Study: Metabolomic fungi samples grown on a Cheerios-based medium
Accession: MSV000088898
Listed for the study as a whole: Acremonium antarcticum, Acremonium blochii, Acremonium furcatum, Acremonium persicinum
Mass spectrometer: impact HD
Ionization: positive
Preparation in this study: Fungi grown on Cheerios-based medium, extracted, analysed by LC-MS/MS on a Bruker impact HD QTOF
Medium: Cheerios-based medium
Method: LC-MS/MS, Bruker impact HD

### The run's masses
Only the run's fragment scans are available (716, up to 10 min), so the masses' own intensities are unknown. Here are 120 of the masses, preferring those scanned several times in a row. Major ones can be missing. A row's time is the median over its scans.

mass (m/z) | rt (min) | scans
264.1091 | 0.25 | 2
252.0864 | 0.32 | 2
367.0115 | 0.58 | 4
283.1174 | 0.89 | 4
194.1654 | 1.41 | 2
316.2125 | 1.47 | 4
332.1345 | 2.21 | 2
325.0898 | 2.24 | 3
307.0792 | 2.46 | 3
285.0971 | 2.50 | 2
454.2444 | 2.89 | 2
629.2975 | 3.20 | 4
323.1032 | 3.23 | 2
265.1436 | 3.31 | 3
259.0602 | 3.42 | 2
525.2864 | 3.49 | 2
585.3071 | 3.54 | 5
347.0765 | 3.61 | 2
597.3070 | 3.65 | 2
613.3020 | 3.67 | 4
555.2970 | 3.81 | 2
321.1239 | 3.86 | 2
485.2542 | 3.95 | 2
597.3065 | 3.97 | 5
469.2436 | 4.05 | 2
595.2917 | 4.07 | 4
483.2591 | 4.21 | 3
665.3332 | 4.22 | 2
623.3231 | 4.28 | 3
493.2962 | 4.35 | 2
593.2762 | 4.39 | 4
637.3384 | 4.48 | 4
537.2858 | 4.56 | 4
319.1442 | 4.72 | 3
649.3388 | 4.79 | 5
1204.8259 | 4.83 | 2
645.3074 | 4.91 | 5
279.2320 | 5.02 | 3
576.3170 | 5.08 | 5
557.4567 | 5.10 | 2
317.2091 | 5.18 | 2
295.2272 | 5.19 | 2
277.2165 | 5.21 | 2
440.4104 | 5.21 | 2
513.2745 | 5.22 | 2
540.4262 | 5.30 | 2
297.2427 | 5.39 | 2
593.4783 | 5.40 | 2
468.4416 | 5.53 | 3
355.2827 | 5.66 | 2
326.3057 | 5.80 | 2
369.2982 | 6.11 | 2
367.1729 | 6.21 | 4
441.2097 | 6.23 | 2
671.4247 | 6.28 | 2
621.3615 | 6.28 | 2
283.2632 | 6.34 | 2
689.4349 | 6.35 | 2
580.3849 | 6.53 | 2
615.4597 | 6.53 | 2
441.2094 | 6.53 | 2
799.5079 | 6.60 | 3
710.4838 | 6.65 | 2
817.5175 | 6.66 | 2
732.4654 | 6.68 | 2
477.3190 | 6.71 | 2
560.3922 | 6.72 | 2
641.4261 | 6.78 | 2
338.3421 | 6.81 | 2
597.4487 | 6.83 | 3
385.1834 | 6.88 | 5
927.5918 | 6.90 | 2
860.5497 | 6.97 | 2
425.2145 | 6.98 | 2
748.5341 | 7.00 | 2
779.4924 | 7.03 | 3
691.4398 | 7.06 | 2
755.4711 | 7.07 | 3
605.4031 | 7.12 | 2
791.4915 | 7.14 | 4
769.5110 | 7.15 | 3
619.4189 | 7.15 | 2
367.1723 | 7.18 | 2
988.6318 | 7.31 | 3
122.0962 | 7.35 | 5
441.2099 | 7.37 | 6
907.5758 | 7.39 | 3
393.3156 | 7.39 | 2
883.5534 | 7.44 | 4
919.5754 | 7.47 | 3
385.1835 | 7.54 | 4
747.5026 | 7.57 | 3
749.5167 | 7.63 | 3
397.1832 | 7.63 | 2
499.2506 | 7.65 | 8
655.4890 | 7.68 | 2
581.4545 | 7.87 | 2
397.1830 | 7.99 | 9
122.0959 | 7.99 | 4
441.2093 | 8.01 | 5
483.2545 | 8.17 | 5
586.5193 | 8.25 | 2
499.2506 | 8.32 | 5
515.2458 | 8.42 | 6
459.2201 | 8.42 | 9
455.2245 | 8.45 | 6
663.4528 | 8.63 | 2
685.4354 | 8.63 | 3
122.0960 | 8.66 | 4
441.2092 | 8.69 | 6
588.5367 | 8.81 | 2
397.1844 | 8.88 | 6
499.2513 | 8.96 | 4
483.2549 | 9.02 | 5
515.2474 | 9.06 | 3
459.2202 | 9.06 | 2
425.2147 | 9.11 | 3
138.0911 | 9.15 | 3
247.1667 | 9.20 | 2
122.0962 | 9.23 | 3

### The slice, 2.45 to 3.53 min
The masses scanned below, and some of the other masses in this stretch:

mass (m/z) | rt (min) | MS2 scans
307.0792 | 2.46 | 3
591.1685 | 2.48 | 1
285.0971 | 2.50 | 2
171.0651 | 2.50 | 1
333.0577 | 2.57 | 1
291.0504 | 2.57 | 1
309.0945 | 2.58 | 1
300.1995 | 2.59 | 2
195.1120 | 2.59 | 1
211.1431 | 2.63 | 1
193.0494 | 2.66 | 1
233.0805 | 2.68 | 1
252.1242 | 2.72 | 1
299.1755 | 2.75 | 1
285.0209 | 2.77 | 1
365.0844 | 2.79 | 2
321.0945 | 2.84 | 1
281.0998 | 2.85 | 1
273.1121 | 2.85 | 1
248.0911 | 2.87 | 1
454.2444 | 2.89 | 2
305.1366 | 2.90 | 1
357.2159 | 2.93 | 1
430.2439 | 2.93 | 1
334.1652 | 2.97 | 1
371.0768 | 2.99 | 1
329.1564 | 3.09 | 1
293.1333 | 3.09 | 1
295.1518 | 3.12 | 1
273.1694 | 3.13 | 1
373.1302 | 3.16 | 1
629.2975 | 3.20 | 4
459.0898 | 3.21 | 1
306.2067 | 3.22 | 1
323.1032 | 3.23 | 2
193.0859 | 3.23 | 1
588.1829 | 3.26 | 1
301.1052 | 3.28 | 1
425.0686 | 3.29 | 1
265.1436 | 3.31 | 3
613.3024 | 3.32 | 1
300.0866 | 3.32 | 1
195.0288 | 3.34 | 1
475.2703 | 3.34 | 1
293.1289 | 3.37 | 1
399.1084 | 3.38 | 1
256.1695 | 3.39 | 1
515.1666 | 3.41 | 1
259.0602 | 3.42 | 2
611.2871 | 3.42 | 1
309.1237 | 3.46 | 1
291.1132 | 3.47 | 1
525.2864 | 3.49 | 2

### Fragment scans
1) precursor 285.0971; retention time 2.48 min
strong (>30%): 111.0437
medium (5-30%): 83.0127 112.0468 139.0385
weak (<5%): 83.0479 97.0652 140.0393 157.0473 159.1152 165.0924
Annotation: C13H17O7+; most likely C13H16O7 as [M+H]+. No structure assigned.
Fragment ions: 83.0127 C4H3O2+; 111.0437 C6H7O2+ (C7H10O5 lost); 139.0385 C7H7O3+ (C6H10O4 lost)

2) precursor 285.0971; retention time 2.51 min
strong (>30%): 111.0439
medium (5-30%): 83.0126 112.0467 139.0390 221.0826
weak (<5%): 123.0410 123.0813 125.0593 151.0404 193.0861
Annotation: C13H17O7+; most likely C13H16O7 as [M+H]+. No structure assigned.
Fragment ions: 83.0126 C4H3O2+; 111.0439 C6H7O2+ (C7H10O5 lost); 139.0390 C7H7O3+ (C6H10O4 lost); 193.0861 C11H13O3+ (C2H4O4 lost)

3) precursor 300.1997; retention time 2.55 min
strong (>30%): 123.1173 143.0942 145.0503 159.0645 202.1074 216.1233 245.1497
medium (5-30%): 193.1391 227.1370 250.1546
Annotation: By mass alone: 123.1173 C9H15+. Formula: undetermined. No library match.

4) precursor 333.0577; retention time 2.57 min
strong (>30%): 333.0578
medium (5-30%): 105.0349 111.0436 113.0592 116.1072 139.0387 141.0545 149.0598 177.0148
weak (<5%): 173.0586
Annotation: By mass alone: 141.0545 C7H9O3+, 139.0387 C7H7O3+, 116.1072 C6H14NO+, 113.0592 C6H9O2+, 111.0436 C6H7O2+. Formula: undetermined. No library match.

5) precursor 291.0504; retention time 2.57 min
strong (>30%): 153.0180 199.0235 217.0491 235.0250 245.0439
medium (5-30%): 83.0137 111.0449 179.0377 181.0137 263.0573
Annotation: C14H11O7+; most likely C14H10O7 as [M+H]+. No structure assigned.
Fragment ions: 111.0449 C6H7O2+ (C8H4O5 lost); 153.0180 C7H5O4+ (C7H6O3 lost); 181.0137 C8H5O5+ (C6H6O2 lost); 199.0235 C8H7O6+ (C6H4O lost); 217.0491 C12H9O4+ (C2H2O3 lost); 245.0439 C13H9O5+ (CH2O2 lost)

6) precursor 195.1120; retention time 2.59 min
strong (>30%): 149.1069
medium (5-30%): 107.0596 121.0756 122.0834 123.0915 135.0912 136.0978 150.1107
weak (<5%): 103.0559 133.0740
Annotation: C10H15N2O2+; most likely C10H14N2O2 as [M+H]+. No structure assigned. Likely class: Diazines.
Chance of each structure for C10H14N2O2 [M+H]+: 10% 4-(5,6-dimethylpyrazin-2-yl)butanoic acid, Cc1ncc(CCCC(=O)O)nc1C; 7% Cc1cnc(C)c(CCCC(=O)O)n1 (in silico); 4% Cc1cnc(CCCC(=O)O)c(C)n1 (in silico); 79% other
Fragment ions: 107.0596 C6H7N2+ (C4H8O2 lost); 121.0756 C7H9N2+ (C3H6O2 lost); 122.0834 C7H10N2+•; 123.0915 C7H11N2+ (C3H4O2 lost); 135.0912 C8H11N2+ (C2H4O2 lost); 149.1069 C9H13N2+ (CH2O2 lost)

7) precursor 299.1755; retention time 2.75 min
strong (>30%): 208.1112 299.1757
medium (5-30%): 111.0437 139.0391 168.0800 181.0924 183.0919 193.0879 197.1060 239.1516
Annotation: The ion is C18H23N2O2+. Likely class: Ergoline and derivatives.
Fragment ions: 111.0437 C6H7O2+ (C12H16N2 lost); 168.0800 C12H10N+ (C6H13NO2 lost); 183.0919 C12H11N2+ (C6H12O2 lost); 193.0879 C14H11N+•; 208.1112 C15H14N+ (C3H9NO2 lost); 299.1757 precursor

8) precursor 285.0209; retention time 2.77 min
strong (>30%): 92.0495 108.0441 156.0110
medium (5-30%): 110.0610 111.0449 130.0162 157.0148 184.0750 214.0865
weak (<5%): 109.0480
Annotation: Likely Sulfachloropyridazine, Nc1ccc(S(=O)(=O)Nc2ccc(Cl)nn2)cc1 (C10H9ClN4O2S, [M+H]+).
Chance of each structure for C10H9ClN4O2S [M+H]+: 87% Sulfachloropyridazine, Nc1ccc(S(=O)(=O)Nc2ccc(Cl)nn2)cc1; 4% Sulfaclozine, Nc1ccc(S(=O)(=O)Nc2cncc(Cl)n2)cc1; 9% other
Fragment ions: 92.0495 C6H6N+ (C4H4ClN3O2S lost); 108.0441 C6H6NO+ (C4H4ClN3OS lost); 111.0449 C6H7O2+ (C4H3ClN4S lost); 130.0162 C4H5ClN3+ (C6H5NO2S lost); 156.0110 C6H6NO2S+ (C4H4ClN3 lost)

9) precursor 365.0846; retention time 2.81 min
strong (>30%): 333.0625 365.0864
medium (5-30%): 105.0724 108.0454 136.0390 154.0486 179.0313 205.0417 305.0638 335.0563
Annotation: Precursor loses C2H4O2 to 305.0638. Formula: undetermined. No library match.

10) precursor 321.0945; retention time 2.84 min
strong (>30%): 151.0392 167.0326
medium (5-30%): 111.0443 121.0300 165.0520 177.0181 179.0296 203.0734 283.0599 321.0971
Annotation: Best ion formula, uncertain: C14H18NaO7+.
Fragment ions: 111.0443 C6H7O2+; 151.0392 C8H7O3+ (C6H11NaO4 lost); 165.0520 C7H10NaO3+ (C7H8O4 lost); 177.0181 C9H5O4+; 321.0971 precursor

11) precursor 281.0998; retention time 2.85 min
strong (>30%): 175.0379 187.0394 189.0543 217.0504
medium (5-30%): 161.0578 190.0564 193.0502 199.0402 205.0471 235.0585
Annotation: Best ion formula, uncertain: C12H18NaO6+. Another ion of the same compound would help confirm this.
Fragment ions: 161.0578 C8H10NaO2+ (C4H8O4 lost); 175.0379 C10H7O3+; 189.0543 C11H9O3+; 193.0502 C10H9O4+; 205.0471 C9H10NaO4+ (C3H8O2 lost)

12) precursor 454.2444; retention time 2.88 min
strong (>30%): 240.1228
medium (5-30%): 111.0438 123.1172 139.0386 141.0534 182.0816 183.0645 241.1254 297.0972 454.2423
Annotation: By mass alone: 139.0386 C7H7O3+, 123.1172 C9H15+, 111.0438 C6H7O2+. Formula: undetermined. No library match.

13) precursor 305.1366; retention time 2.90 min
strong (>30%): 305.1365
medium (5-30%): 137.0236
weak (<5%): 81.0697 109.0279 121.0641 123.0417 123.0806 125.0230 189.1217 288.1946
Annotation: C15H22NaO5+; most likely C15H22O5 as [M+Na]+. No structure assigned. Likely class: Prenol lipids.
Chance of each structure for C15H22O5 [M+Na]+: 41% Octyl gallate, CCCCCCCCOC(=O)c1cc(O)c(O)c(O)c1; 59% other
Fragment ions: 81.0697 C6H9+; 109.0279 C6H5O2+ (C9H17NaO3 lost); 121.0641 C8H9O+ (C7H13NaO4 lost); 123.0806 C8H11O+ (C7H11NaO4 lost); 125.0230 C6H5O3+ (C9H17NaO2 lost); 137.0236 C7H5O3+ (C8H17NaO2 lost); 305.1365 precursor

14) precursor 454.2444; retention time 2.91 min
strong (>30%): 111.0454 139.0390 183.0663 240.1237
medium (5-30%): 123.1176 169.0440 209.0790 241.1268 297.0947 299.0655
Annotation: By mass alone: 139.0390 C7H7O3+. Formula: undetermined. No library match.

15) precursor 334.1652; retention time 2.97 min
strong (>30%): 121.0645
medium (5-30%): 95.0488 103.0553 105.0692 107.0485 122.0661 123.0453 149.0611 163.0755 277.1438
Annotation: The ion is C18H24NO5+.
Fragment ions: 95.0488 C6H7O+; 105.0692 C8H9+; 107.0485 C7H7O+; 121.0645 C8H9O+; 163.0755 C10H11O2+ (C8H13NO3 lost); 277.1438 C16H21O4+ (C2H3NO lost)

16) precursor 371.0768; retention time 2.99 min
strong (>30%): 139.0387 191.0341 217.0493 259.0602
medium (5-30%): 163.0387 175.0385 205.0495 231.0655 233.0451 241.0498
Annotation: Best ion formula, uncertain: C19H15O8+.
Fragment ions: 139.0387 C7H7O3+; 163.0387 C9H7O3+; 175.0385 C10H7O3+ (C9H8O5 lost); 191.0341 C10H7O4+ (C9H8O4 lost); 205.0495 C11H9O4+ (C8H6O4 lost); 217.0493 C12H9O4+ (C7H6O4 lost); 231.0655 C13H11O4+ (C6H4O4 lost); 233.0451 C12H9O5+ (C7H6O3 lost); 241.0498 C14H9O4+ (C5H6O4 lost); 259.0602 C14H11O5+ (C5H4O3 lost)

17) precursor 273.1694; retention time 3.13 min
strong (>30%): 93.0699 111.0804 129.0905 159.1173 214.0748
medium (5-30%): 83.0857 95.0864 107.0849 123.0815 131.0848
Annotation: Best ion formula, uncertain: C14H25O5+.
Fragment ions: 83.0857 C6H11+ (C8H14O5 lost); 93.0699 C7H9+ (C7H16O5 lost); 95.0864 C7H11+ (C7H14O5 lost); 107.0849 C8H11+ (C6H14O5 lost); 111.0804 C7H11O+ (C7H14O4 lost); 129.0905 C7H13O2+ (C7H12O3 lost); 131.0848 C10H11+; 159.1173 C12H15+

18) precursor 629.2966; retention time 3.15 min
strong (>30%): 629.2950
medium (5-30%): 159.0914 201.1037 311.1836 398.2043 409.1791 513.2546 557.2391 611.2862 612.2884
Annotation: Precursor loses H2O to 611.2862. By mass alone: 159.0914 C10H11N2+. Formula: undetermined. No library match.

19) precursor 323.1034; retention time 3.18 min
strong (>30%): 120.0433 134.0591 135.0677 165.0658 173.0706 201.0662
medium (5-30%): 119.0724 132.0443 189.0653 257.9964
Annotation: C18H15N2O4+; most likely C18H14N2O4 as [M+H]+. No structure assigned.
Chance of each structure for C18H14N2O4 [M+H]+: 26% 3,6-bis[(4-hydroxyphenyl)methylidene]piperazine-2,5-dione, O=c1[nH]c(=Cc2ccc(O)cc2)c(=O)[nH]c1=Cc1ccc(O)cc1; 4% 3,6-bis[(3-hydroxyphenyl)methylidene]piperazine-2,5-dione, O=c1[nH]c(=Cc2cccc(O)c2)c(=O)[nH]c1=Cc1cccc(O)c1; 70% other
Fragment ions: 119.0724 C8H9N+•; 132.0443 C8H6NO+ (C10H9NO3 lost); 134.0591 C8H8NO+ (C10H7NO3 lost); 135.0677 C8H9NO+•; 165.0658 C8H9N2O2+ (C10H6O2 lost); 173.0706 C10H9N2O+ (C8H6O3 lost); 189.0653 C10H9N2O2+ (C8H6O2 lost); 201.0662 C11H9N2O2+ (C7H6O2 lost)

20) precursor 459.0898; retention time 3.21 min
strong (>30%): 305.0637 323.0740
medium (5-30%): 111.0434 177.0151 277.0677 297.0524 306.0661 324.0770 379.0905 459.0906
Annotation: C20H20NaO11+; most likely C20H20O11 as [M+Na]+. No structure assigned.
Fragment ions: 111.0434 C6H7O2+; 177.0151 C7H6NaO4+; 277.0677 C12H14NaO6+ (C8H6O5 lost); 305.0637 C13H14NaO7+ (C7H6O4 lost); 323.0740 C13H16NaO8+ (C7H4O3 lost); 459.0906 precursor

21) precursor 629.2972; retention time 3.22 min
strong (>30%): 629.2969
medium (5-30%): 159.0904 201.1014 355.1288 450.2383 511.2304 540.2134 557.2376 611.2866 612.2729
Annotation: Best ion formula, uncertain: C35H41N4O7+. Likely class: Tetrapyrroles and derivatives.
Fragment ions: 201.1014 C12H13N2O+; 355.1288 C19H19N2O5+; 450.2383 C26H32N3O4+ (C9H9NO3 lost); 511.2304 C27H33N3O7+•; 540.2134 C31H30N3O6+ (C4H11NO lost); 557.2376 C31H33N4O6+ (C4H8O lost); 611.2866 C35H39N4O6+ (H2O lost); 629.2969 precursor

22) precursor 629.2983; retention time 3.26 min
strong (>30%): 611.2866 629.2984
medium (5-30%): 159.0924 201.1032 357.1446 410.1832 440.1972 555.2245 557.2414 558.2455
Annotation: Precursor loses H2O to 611.2866. Formula: undetermined. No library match.

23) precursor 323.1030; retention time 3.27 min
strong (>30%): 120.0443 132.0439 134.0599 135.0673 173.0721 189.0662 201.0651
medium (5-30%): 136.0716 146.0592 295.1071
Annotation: C18H15N2O4+; most likely C18H14N2O4 as [M+H]+. No structure assigned.
Chance of each structure for C18H14N2O4 [M+H]+: 26% 3,6-bis[(4-hydroxyphenyl)methylidene]piperazine-2,5-dione, O=c1[nH]c(=Cc2ccc(O)cc2)c(=O)[nH]c1=Cc1ccc(O)cc1; 4% 3,6-bis[(3-hydroxyphenyl)methylidene]piperazine-2,5-dione, O=c1[nH]c(=Cc2cccc(O)c2)c(=O)[nH]c1=Cc1cccc(O)c1; 70% other
Fragment ions: 120.0443 C7H6NO+; 132.0439 C8H6NO+ (C10H9NO3 lost); 134.0599 C8H8NO+ (C10H7NO3 lost); 135.0673 C8H9NO+•; 146.0592 C9H8NO+ (C9H7NO3 lost); 189.0662 C10H9N2O2+ (C8H6O2 lost); 201.0651 C11H9N2O2+ (C7H6O2 lost); 295.1071 C17H15N2O3+ (CO lost)

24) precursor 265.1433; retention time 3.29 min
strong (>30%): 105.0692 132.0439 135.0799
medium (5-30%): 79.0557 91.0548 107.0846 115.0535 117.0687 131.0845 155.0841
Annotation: The ion is C15H21O4+.
Fragment ions: 91.0548 C7H7+ (C8H14O4 lost); 105.0692 C8H9+ (C7H12O4 lost); 107.0846 C8H11+ (C7H10O4 lost); 115.0535 C9H7+ (C6H14O4 lost); 131.0845 C10H11+ (C5H10O4 lost); 135.0799 C9H11O+ (C6H10O3 lost)

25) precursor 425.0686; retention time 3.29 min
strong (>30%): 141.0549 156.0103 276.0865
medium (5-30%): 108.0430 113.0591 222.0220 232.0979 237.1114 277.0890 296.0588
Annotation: By mass alone: 141.0549 C7H9O3+. Tentative formulas, best first: C17H18ClN4O5S+ 0.08. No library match.

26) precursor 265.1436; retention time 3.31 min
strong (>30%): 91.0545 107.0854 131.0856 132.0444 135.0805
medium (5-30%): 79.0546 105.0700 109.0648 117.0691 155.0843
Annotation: The ion is C15H21O4+.
Fragment ions: 79.0546 C6H7+ (C9H14O4 lost); 91.0545 C7H7+ (C8H14O4 lost); 105.0700 C8H9+ (C7H12O4 lost); 107.0854 C8H11+ (C7H10O4 lost); 109.0648 C7H9O+ (C8H12O3 lost); 117.0691 C9H9+ (C6H12O4 lost); 131.0856 C10H11+ (C5H10O4 lost); 135.0805 C9H11O+ (C6H10O3 lost)

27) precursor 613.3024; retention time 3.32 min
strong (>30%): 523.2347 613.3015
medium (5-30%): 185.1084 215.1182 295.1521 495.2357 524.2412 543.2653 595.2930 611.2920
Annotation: Best ion formula, uncertain: C35H41N4O6+. Likely class: Tetrapyrroles and derivatives.
Fragment ions: 215.1182 C13H15N2O+; 295.1521 C14H21N3O4+•; 495.2357 C27H33N3O6+•; 595.2930 C35H39N4O5+ (H2O lost); 613.3015 precursor

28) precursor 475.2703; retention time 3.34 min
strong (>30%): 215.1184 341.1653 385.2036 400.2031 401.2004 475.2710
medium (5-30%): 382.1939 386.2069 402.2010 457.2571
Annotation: C28H35N4O3+; most likely C28H34N4O3 as [M+H]+. No structure assigned.
Fragment ions: 215.1184 C13H15N2O+; 341.1653 C23H21N2O+ (C5H14N2O2 lost); 385.2036 C26H27NO2+•; 475.2710 precursor

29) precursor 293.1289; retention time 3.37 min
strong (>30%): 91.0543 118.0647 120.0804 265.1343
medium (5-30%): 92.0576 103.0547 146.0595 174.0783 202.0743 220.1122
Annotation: [M+H]+ of C18H16N2O2; best candidate, uncertain: 3-benzyl-6-(phenylmethylidene)piperazine-2,5-dione, O=C1NC(Cc2ccccc2)C(=O)NC1=Cc1ccccc1.
Chance of each structure for C18H16N2O2 [M+H]+: 56% 3-benzyl-6-(phenylmethylidene)piperazine-2,5-dione, O=C1NC(Cc2ccccc2)C(=O)NC1=Cc1ccccc1; 44% other
Fragment ions: 91.0543 C7H7+; 103.0547 C8H7+ (C10H10N2O2 lost); 118.0647 C8H8N+ (C10H9NO2 lost); 120.0804 C8H10N+ (C10H7NO2 lost); 146.0595 C9H8NO+ (C9H9NO lost); 174.0783 C10H10N2O+•; 202.0743 C11H10N2O2+•; 220.1122 C16H14N+ (C2H3NO2 lost)

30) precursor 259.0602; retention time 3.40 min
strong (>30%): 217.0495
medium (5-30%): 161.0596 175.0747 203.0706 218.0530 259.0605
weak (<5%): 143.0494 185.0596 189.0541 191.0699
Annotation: The ion is C14H11O5+.
Fragment ions: 161.0596 C10H9O2+ (C4H2O3 lost); 175.0747 C11H11O2+ (C3O3 lost); 185.0596 C12H9O2+ (C2H2O3 lost); 189.0541 C11H9O3+ (C3H2O2 lost); 203.0706 C12H11O3+ (C2O2 lost); 217.0495 C12H9O4+ (C2H2O lost); 259.0605 precursor

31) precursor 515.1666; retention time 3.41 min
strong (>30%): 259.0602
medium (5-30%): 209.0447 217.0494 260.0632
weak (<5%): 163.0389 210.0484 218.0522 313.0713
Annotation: Tentative formulas, best first: C25H27N2O10+ 0.62. Assuming C25H27N2O10+: fragments: 259.0602 C14H11O5+, 217.0494 C12H9O4+, 209.0447 C10H9O5+. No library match.

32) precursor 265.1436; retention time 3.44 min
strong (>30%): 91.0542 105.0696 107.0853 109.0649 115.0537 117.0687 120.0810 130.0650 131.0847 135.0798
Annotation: By mass alone: 130.0650 C9H8N+, 120.0810 C8H10N+, 115.0537 C9H7+, 109.0649 C7H9O+, 107.0853 C8H11+, 105.0696 C8H9+, 91.0542 C7H7+. Formula: undetermined. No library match.

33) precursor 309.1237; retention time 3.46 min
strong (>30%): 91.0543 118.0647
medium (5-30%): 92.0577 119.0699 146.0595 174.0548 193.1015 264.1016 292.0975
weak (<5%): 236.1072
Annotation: C18H17N2O3+; most likely C18H16N2O3 as [M+H]+. No structure assigned.
Fragment ions: 91.0543 C7H7+; 118.0647 C8H8N+ (C10H9NO3 lost); 146.0595 C9H8NO+ (C9H9NO2 lost); 174.0548 C10H8NO2+ (C8H9NO lost); 193.1015 C15H13+ (C3H4N2O3 lost); 236.1072 C16H14NO+ (C2H3NO2 lost); 264.1016 C17H14NO2+ (CH3NO lost); 292.0975 C18H14NO3+ (NH3 lost)

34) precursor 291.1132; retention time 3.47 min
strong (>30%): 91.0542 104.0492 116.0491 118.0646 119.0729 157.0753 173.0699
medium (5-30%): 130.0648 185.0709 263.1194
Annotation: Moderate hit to Piperafizine B, O=c1[nH]c(=Cc2ccccc2)c(=O)[nH]c1=Cc1ccccc1; C18H14N2O2 as [M+H]+. The formula is firmer than the structure. Class: Organoheterocyclic compounds / Diazines.
Fragment ions: 91.0542 C7H7+; 104.0492 C7H6N+ (C11H9NO2 lost); 116.0491 C8H6N+ (C10H9NO2 lost); 118.0646 C8H8N+ (C10H7NO2 lost); 119.0729 C8H9N+•; 130.0648 C9H8N+ (C9H7NO2 lost); 157.0753 C10H9N2+ (C8H6O2 lost); 173.0699 C10H9N2O+ (C8H6O lost); 185.0709 C11H9N2O+ (C7H6O lost)

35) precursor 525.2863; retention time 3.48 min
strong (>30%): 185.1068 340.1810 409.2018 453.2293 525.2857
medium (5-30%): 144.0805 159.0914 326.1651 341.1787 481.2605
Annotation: By mass alone: 159.0914 C10H11N2+, 144.0805 C10H10N+. Formula: undetermined. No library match.

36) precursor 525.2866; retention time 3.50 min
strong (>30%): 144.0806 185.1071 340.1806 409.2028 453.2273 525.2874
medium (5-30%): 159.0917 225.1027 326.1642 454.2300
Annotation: By mass alone: 159.0917 C10H11N2+, 144.0806 C10H10N+. Formula: undetermined. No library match.

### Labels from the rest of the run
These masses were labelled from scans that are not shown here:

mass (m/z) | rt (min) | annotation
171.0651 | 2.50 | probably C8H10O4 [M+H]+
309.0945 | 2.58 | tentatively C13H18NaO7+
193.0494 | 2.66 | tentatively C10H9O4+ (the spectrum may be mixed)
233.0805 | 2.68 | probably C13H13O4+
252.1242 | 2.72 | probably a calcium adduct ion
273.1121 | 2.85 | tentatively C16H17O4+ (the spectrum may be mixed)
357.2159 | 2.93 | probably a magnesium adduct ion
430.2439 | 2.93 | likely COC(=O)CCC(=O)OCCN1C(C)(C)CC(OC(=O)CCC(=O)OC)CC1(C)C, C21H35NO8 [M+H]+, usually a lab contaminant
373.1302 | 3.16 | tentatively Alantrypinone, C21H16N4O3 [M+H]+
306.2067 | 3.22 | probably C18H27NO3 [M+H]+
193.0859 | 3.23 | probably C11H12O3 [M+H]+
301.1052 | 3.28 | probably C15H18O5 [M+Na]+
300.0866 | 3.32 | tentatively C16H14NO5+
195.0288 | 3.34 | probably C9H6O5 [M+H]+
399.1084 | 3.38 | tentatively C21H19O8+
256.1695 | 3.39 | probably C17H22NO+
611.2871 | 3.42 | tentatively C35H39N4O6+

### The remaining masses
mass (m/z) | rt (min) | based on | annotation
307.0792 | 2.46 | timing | probably [M+Na]+ of the molecule that gives 285.0971 (C13H16O7)
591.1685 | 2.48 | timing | probably [2M+Na]+ of the molecule that gives 285.0971 (C13H16O7)
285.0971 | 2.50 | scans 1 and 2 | probably C13H16O7 [M+H]+
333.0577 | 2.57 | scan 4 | unassigned
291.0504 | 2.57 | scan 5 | probably C14H10O7 [M+H]+
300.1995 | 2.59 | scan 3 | unassigned
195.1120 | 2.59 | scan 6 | probably C10H14N2O2 [M+H]+
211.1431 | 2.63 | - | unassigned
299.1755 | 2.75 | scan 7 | C18H23N2O2+
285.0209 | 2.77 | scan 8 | likely Sulfachloropyridazine, C10H9ClN4O2S [M+H]+, often an added standard
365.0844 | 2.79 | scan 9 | unassigned
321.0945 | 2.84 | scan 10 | tentatively C14H18NaO7+
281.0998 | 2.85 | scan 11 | tentatively C12H18NaO6+
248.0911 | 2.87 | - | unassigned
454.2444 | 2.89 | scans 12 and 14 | unassigned
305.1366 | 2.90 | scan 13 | probably C15H22O5 [M+Na]+
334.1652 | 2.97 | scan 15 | C18H24NO5+
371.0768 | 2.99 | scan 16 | tentatively C19H15O8+
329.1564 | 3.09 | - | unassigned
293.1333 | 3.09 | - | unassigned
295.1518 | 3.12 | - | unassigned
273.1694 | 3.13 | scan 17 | tentatively C14H25O5+
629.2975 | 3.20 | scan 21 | tentatively C35H41N4O7+
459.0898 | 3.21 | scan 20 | probably C20H20O11 [M+Na]+
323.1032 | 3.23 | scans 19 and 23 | probably C18H14N2O4 [M+H]+
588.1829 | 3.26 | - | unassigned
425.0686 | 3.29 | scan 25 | unassigned
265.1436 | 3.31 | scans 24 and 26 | C15H21O4+
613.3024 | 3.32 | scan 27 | tentatively C35H41N4O6+
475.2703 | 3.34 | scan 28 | probably C28H34N4O3 [M+H]+
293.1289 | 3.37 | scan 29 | tentatively 3-benzyl-6-(phenylmethylidene)piperazine-2,5-dione, C18H16N2O2 [M+H]+
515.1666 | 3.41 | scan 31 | unassigned
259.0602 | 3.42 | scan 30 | C14H11O5+
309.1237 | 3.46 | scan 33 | probably C18H16N2O3 [M+H]+
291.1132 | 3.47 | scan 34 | tentatively Piperafizine B or an isomer, C18H14N2O2 [M+H]+
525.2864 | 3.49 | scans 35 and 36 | unassigned

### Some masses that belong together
- At 2.50 min, 3 masses probably come from one molecule, C13H16O7: 285.0971 [M+H]+, 307.0792 [M+Na]+ and 591.1685 [2M+Na]+.